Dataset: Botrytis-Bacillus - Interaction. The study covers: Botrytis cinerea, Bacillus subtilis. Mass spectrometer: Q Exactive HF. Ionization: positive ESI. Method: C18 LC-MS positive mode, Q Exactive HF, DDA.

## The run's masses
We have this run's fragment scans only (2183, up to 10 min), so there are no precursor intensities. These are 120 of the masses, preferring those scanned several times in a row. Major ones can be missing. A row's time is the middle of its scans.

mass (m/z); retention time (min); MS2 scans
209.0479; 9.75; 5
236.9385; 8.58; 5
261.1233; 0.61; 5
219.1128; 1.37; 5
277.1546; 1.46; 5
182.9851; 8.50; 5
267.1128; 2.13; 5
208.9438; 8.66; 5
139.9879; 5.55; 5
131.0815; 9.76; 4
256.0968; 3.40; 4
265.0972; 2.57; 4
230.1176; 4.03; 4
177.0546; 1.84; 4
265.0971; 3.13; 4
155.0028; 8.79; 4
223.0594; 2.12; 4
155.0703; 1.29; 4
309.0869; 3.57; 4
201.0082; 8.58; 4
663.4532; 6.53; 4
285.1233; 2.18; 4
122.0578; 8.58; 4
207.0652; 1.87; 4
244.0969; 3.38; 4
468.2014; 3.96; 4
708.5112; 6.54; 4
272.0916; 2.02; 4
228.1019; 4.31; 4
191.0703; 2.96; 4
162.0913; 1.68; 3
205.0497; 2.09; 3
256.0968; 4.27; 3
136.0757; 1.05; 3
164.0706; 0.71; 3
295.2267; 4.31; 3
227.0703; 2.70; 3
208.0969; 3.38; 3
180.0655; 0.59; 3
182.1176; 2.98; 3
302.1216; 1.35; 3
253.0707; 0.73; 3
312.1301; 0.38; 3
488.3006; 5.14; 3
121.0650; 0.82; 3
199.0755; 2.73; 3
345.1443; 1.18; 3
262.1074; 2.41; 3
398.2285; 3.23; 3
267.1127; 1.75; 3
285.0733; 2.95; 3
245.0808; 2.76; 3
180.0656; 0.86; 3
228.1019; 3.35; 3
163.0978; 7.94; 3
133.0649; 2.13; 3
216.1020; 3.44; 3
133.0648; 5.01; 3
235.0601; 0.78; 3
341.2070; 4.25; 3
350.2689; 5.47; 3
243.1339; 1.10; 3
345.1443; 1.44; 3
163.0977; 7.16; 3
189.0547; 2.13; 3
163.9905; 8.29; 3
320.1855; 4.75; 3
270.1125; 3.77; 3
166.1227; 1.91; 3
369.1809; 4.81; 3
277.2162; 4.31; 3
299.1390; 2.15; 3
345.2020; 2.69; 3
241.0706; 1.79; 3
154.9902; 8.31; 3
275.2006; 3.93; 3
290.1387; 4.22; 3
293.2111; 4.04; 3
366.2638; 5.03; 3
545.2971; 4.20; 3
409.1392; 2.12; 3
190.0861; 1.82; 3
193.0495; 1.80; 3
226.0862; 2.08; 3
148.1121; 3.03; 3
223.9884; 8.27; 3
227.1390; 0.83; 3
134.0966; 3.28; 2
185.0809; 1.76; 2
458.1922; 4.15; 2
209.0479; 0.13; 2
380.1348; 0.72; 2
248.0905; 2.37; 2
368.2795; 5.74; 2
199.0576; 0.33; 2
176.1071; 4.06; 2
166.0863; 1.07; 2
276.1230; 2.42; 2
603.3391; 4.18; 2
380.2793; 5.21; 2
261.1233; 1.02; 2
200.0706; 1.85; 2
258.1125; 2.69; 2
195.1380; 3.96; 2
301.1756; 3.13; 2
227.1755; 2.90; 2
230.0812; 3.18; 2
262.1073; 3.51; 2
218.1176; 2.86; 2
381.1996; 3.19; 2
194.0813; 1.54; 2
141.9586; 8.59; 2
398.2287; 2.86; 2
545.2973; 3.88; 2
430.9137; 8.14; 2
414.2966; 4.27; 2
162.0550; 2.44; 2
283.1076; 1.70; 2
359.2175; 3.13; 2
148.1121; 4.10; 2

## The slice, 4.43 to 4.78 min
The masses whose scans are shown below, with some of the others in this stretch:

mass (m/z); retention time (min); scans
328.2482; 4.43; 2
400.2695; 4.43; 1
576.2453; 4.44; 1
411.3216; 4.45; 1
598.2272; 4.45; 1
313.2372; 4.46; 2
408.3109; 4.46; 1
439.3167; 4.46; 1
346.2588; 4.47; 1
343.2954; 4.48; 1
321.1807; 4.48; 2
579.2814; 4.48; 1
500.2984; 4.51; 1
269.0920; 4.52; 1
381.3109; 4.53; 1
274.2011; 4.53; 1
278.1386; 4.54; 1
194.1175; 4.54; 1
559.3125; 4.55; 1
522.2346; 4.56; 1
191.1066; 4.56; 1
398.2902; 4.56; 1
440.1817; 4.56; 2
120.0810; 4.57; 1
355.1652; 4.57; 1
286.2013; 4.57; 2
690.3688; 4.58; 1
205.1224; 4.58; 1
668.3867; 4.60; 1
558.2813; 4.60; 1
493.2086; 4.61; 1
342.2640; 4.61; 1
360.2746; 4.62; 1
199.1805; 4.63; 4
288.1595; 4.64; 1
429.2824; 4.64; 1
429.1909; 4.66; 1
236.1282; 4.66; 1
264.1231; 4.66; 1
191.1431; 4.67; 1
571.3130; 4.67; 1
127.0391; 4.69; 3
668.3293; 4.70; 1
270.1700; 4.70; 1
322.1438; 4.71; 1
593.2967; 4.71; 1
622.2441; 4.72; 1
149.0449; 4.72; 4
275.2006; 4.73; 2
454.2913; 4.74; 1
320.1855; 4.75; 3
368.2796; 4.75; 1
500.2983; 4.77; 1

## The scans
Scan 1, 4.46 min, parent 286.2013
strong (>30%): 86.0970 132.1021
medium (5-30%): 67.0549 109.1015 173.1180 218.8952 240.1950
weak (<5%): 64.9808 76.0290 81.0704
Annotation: Composition C15H28NO4+; not identified further. Estimated probability 1.00. Class: Carboxylic acids and derivatives.
Annotated peaks:
  67.0549: C5H7+
  86.0970: C5H12N+
  109.1015: C8H13+
  132.1021: C6H14NO2+
  173.1180: C9H17O3+

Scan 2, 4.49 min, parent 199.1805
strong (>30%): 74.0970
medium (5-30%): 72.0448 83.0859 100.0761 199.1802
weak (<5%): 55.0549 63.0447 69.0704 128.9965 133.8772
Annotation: Ion C11H23N2O+, likely [M+H]+ of C11H22N2O; structure open. Estimated probability 0.96. Class: Organic carbonic acids and derivatives.
Candidates for C11H22N2O [M+H]+, with the chance of each:
  3-cyclohexyl-1,1-diethylurea, CCN(CC)C(=O)NC1CCCCC1 0.20
  none of these 0.80
Annotated peaks:
  55.0549: C4H7+
  72.0448: C3H6NO+
  74.0970: C4H12N+
  83.0859: C6H11+
  100.0761: C5H10NO+
  199.1802: C11H23N2O+ precursor

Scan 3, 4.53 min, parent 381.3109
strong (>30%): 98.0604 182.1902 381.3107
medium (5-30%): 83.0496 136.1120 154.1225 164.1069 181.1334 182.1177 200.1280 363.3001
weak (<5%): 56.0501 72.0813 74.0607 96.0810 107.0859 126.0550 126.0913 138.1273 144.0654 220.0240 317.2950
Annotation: Ion C22H41N2O3+, likely [M+H]+ of C22H40N2O3; structure open. Estimated probability 0.87.
Candidates for C22H40N2O3 [M+H]+, with the chance of each:
  CC1(C)CC2(CC(C)(C)N1O)OC1(CCCCCCCCCCC1)NC2=O 0.29
  CC1(C)CC2(CC(C)(CO)N1)OC1(CCCCCCCCCCC1)NC2=O (in silico) 0.04
  none of these 0.67
Annotated peaks:
  56.0501: C3H6N+
  72.0813: C4H10N+
  74.0607: C3H8NO+
  83.0496: C5H7O+
  98.0604: C5H8NO+
  126.0550: C6H8NO2+
  136.1120: C9H14N+
  144.0654: C6H10NO3+
  154.1225: C9H16NO+
  164.1069: C10H14NO+
  181.1334: C10H17N2O+
  182.1177: C10H16NO2+
  182.1902: C12H24N+
  200.1280: C10H18NO3+
  381.3107: C22H41N2O3+ precursor

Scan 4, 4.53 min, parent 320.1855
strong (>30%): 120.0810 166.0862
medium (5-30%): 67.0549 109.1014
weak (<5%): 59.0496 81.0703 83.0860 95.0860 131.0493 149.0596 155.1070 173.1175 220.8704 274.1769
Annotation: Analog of 3-hydroxynonanoyl phenylalanine (CCCCCCC(O)CC(=O)NC(Cc1ccccc1)C(=O)O); mass difference -2.0157, -H2. That gives C18H25NO4 ([M+H]+). Most simply two fewer hydrogens (one more ring or double bond), position undetermined. The formula is firmer than the structure.
Annotated peaks:
  67.0549: C5H7+
  81.0703: C6H9+
  95.0860: C7H11+
  109.1014: C8H13+
  120.0810: C8H10N+
  131.0493: C9H7O+
  149.0596: C9H9O2+
  166.0862: C9H12NO2+

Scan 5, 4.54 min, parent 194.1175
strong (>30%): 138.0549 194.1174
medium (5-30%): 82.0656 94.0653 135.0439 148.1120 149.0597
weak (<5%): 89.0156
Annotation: Composition C11H16NO2+; not identified further. Possibly formed in the source. Estimated probability 1.00.
Annotated peaks:
  82.0656: C5H8N+
  94.0653: C6H8N+
  135.0439: C8H7O2+
  138.0549: C7H8NO2+
  148.1120: C10H14N+
  149.0597: C9H9O2+
  194.1174: C11H16NO2+ precursor

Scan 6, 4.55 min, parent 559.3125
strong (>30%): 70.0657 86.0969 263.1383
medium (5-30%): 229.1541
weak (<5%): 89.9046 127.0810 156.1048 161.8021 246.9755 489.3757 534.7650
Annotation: Tentative composition C29H43N4O7+. Estimated probability 0.67.
Annotated peaks:
  70.0657: C4H8N+
  86.0969: C5H12N+

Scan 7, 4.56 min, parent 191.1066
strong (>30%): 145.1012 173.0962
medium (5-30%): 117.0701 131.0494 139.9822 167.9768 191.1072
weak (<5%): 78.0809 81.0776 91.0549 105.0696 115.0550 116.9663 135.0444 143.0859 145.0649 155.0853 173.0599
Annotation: Likely Butylphthalide, CCCCC1OC(=O)c2ccccc21 (C12H14O2, [M+H]+). Estimated probability 0.74.
Candidates for C12H14O2 [M+H]+, with the chance of each:
  Butylphthalide, CCCCC1OC(=O)c2ccccc21 0.74
  none of these 0.26
Annotated peaks:
  117.0701: C9H9+
  131.0494: C9H7O+
  145.1012: C11H13+
  173.0962: C12H13O+
  191.1072: C12H15O2+ precursor

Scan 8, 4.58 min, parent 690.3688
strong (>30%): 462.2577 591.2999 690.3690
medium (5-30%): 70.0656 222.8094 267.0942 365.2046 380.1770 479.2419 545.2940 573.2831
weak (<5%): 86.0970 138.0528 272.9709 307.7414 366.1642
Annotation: Ion C32H53N5NaO10+, likely [M+Na]+ of C32H53N5O10; structure open. Estimated probability 0.86. Class: Carboxylic acids and derivatives.
Annotated peaks:
  70.0656: C4H8N+
  86.0970: C5H12N+
  138.0528: C5H9NNaO2+
  267.0942: C7H15N4O7+
  366.1642: C15H25N3NaO6+
  479.2419: C27H36NaO6+
  573.2831: C30H41N2O9+
  591.2999: C27H44N4NaO9+
  690.3690: C32H53N5NaO10+ precursor

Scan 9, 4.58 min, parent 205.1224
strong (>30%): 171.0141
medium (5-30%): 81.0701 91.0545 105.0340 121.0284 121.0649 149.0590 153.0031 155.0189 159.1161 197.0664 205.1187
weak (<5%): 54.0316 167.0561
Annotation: Ion C13H17O2+, likely [M+H]+ of C13H16O2; structure open.

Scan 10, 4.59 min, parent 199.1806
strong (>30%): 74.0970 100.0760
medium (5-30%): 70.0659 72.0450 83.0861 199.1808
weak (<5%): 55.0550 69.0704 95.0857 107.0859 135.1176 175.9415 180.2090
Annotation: Ion C11H23N2O+, likely [M+H]+ of C11H22N2O; structure open. Estimated probability 0.96. Class: Organic carbonic acids and derivatives.
Candidates for C11H22N2O [M+H]+, with the chance of each:
  3-cyclohexyl-1,1-diethylurea, CCN(CC)C(=O)NC1CCCCC1 0.20
  none of these 0.80
Annotated peaks:
  70.0659: C4H8N+
  72.0450: C3H6NO+
  74.0970: C4H12N+
  83.0861: C6H11+
  100.0760: C5H10NO+
  199.1808: C11H23N2O+ precursor

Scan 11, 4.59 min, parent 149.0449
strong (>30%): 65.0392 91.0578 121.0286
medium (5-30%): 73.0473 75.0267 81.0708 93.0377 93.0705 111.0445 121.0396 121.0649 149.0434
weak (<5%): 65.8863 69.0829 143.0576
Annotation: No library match. Formula: undetermined. Small ions: 121.0396 C6H5N2O+, 111.0445 C6H7O2+.

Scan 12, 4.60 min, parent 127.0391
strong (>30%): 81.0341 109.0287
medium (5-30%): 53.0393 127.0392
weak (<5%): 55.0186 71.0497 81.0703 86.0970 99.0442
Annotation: Composition C6H7O3+; not identified further. Estimated probability 1.00.
Annotated peaks:
  53.0393: C4H5+
  81.0341: C5H5O+
  109.0287: C6H5O2+
  127.0392: C6H7O3+ precursor

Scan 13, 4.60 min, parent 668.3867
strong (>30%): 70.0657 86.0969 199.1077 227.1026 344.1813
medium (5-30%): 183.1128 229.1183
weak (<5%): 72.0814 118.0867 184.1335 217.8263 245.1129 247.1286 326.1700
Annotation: Appears at about the same time as scan 8, and the two masses fit one molecule, C32H53N5O10, as [M+Na]+ there and [M+H]+ here. The ion is then C32H54N5O10+.
Annotated peaks:
  70.0657: C4H8N+
  86.0969: C5H12N+
  183.1128: C9H15N2O2+
  199.1077: C9H15N2O3+
  227.1026: C10H15N2O4+
  229.1183: C10H17N2O4+
  247.1286: C10H19N2O5+

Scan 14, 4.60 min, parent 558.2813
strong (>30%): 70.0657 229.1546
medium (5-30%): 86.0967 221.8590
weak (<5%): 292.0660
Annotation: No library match. Tentative formulas, best first: C29H40N3O8+ 0.21. Small ions: 86.0967 C5H12N+, 70.0657 C4H8N+.

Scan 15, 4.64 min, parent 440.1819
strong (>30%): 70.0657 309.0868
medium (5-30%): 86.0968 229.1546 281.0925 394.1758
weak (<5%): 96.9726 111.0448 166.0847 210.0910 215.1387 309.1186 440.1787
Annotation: Tentative composition C23H26N3O6+. Estimated probability 0.66.
Annotated peaks:
  70.0657: C4H8N+
  86.0968: C5H12N+
  215.1387: C10H19N2O3+
  281.0925: C16H13N2O3+
  309.0868: C17H13N2O4+
  394.1758: C22H24N3O4+
  440.1787: C23H26N3O6+ precursor

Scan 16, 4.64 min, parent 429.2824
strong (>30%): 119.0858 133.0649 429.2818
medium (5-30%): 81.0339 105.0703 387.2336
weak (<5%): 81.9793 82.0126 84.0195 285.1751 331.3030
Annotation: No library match. Tentative formulas, best first: C21H42NaO7+ 0.48. Small ions: 119.0858 C9H11+, 105.0703 C8H9+, 81.0339 C5H5O+.

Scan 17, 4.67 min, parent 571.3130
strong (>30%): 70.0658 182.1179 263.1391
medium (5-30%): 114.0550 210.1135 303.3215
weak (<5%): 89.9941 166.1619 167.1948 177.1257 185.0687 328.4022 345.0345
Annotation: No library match. Formula: undetermined. Small ions: 114.0550 C5H8NO2+, 70.0658 C4H8N+.

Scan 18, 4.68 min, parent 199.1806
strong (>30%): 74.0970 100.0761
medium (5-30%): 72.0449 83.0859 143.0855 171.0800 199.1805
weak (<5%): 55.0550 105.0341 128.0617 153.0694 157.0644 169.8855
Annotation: Ion C11H23N2O+, likely [M+H]+ of C11H22N2O; structure open. Estimated probability 0.91. Class: Organic carbonic acids and derivatives.
Candidates for C11H22N2O [M+H]+, with the chance of each:
  3-cyclohexyl-1,1-diethylurea, CCN(CC)C(=O)NC1CCCCC1 0.24
  none of these 0.76
Annotated peaks:
  72.0449: C3H6NO+
  74.0970: C4H12N+
  83.0859: C6H11+
  100.0761: C5H10NO+
  199.1805: C11H23N2O+ precursor

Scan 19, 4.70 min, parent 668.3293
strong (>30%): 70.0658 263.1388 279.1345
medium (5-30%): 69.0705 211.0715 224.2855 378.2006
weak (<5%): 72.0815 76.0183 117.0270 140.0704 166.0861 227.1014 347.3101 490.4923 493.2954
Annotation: Ion C34H46N5O9+, likely [M+H]+ of C34H45N5O9; structure open. Estimated probability 0.76.
Annotated peaks:
  69.0705: C5H9+
  70.0658: C4H8N+
  72.0815: C4H10N+
  211.0715: C9H11N2O4+
  263.1388: C14H19N2O3+
  279.1345: C14H19N2O4+

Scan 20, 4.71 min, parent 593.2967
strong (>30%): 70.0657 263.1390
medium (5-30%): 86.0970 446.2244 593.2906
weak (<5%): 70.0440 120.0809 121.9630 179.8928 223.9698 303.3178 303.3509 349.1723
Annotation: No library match. Tentative formulas, best first: C32H41N4O7+ 0.10. Small ions: 86.0970 C5H12N+, 70.0657 C4H8N+.

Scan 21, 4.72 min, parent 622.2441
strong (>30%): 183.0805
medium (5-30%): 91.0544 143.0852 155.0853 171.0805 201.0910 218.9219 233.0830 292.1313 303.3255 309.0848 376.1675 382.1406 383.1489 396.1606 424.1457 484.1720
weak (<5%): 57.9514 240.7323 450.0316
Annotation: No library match. Formula: undetermined. Small ions: 171.0805 C12H11O+, 91.0544 C7H7+.

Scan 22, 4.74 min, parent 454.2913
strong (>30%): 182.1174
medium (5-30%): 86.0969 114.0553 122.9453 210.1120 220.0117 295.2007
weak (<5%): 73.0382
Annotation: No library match. Formula: undetermined. Small ions: 114.0553 C5H8NO2+, 86.0969 C5H12N+.

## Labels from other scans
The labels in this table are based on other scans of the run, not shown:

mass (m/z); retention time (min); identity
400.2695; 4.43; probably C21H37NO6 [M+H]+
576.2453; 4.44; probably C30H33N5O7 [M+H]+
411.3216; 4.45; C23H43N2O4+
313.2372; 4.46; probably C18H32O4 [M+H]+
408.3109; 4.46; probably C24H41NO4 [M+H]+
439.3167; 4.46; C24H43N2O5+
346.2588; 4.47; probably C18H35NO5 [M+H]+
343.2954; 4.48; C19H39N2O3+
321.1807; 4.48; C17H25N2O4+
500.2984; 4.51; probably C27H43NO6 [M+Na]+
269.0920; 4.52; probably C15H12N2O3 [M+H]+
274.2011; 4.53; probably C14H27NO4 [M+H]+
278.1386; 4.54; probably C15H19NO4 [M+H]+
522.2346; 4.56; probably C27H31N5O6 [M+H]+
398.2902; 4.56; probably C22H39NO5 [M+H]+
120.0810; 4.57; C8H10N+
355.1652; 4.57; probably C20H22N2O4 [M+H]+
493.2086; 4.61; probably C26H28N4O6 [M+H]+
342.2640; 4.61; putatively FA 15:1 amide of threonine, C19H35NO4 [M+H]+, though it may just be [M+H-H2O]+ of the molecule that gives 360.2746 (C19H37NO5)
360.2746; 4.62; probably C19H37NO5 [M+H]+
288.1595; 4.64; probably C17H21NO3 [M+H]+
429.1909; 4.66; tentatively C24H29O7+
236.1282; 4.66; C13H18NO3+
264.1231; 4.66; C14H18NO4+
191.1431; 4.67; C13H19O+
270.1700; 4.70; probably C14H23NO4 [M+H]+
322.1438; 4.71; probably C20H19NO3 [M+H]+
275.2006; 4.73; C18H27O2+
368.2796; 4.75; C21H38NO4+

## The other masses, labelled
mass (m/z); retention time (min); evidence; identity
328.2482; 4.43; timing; probably [M+H-H2O]+ of the molecule that gives 346.2588 (C18H35NO5)
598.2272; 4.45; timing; probably [M+Na]+ of the molecule that gives 576.2453 (C30H33N5O7)
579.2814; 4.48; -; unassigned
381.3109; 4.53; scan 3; probably C22H40N2O3 [M+H]+
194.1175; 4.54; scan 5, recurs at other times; C11H16NO2+ (perhaps background, or a peak's tail)
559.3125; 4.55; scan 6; tentatively C29H43N4O7+
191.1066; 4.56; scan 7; likely Butylphthalide, C12H14O2 [M+H]+
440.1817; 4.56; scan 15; tentatively C23H26N3O6+
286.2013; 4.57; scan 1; C15H28NO4+
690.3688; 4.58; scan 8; probably C32H53N5O10 [M+Na]+
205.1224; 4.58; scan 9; probably C13H16O2 [M+H]+
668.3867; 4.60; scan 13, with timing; probably [M+H]+ of the molecule that gives 690.3688 (C32H53N5O10)
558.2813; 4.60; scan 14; unassigned
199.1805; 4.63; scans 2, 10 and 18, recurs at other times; probably C11H22N2O [M+H]+ (perhaps background, or a peak's tail)
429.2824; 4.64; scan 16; unassigned
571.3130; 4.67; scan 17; unassigned
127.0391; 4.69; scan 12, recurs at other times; C6H7O3+ (perhaps background, or a peak's tail)
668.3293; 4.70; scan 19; probably C34H45N5O9 [M+H]+
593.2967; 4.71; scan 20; unassigned
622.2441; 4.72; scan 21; unassigned
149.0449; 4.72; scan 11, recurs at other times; unassigned (perhaps background, or a peak's tail)
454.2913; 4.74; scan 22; unassigned
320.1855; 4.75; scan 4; probably C18H25NO4 [M+H]+
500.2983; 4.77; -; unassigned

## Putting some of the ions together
- At 4.44 min, 2 masses probably come from one molecule, C30H33N5O7: 576.2453 [M+H]+ and 598.2272 [M+Na]+.
- At 4.47 min, 2 masses probably come from one molecule, C18H35NO5: 346.2588 [M+H]+ and 328.2482 [M+H-H2O]+.
- At 4.58 min, 2 masses probably come from one molecule, C32H53N5O10: 690.3688 [M+Na]+ and 668.3867 [M+H]+.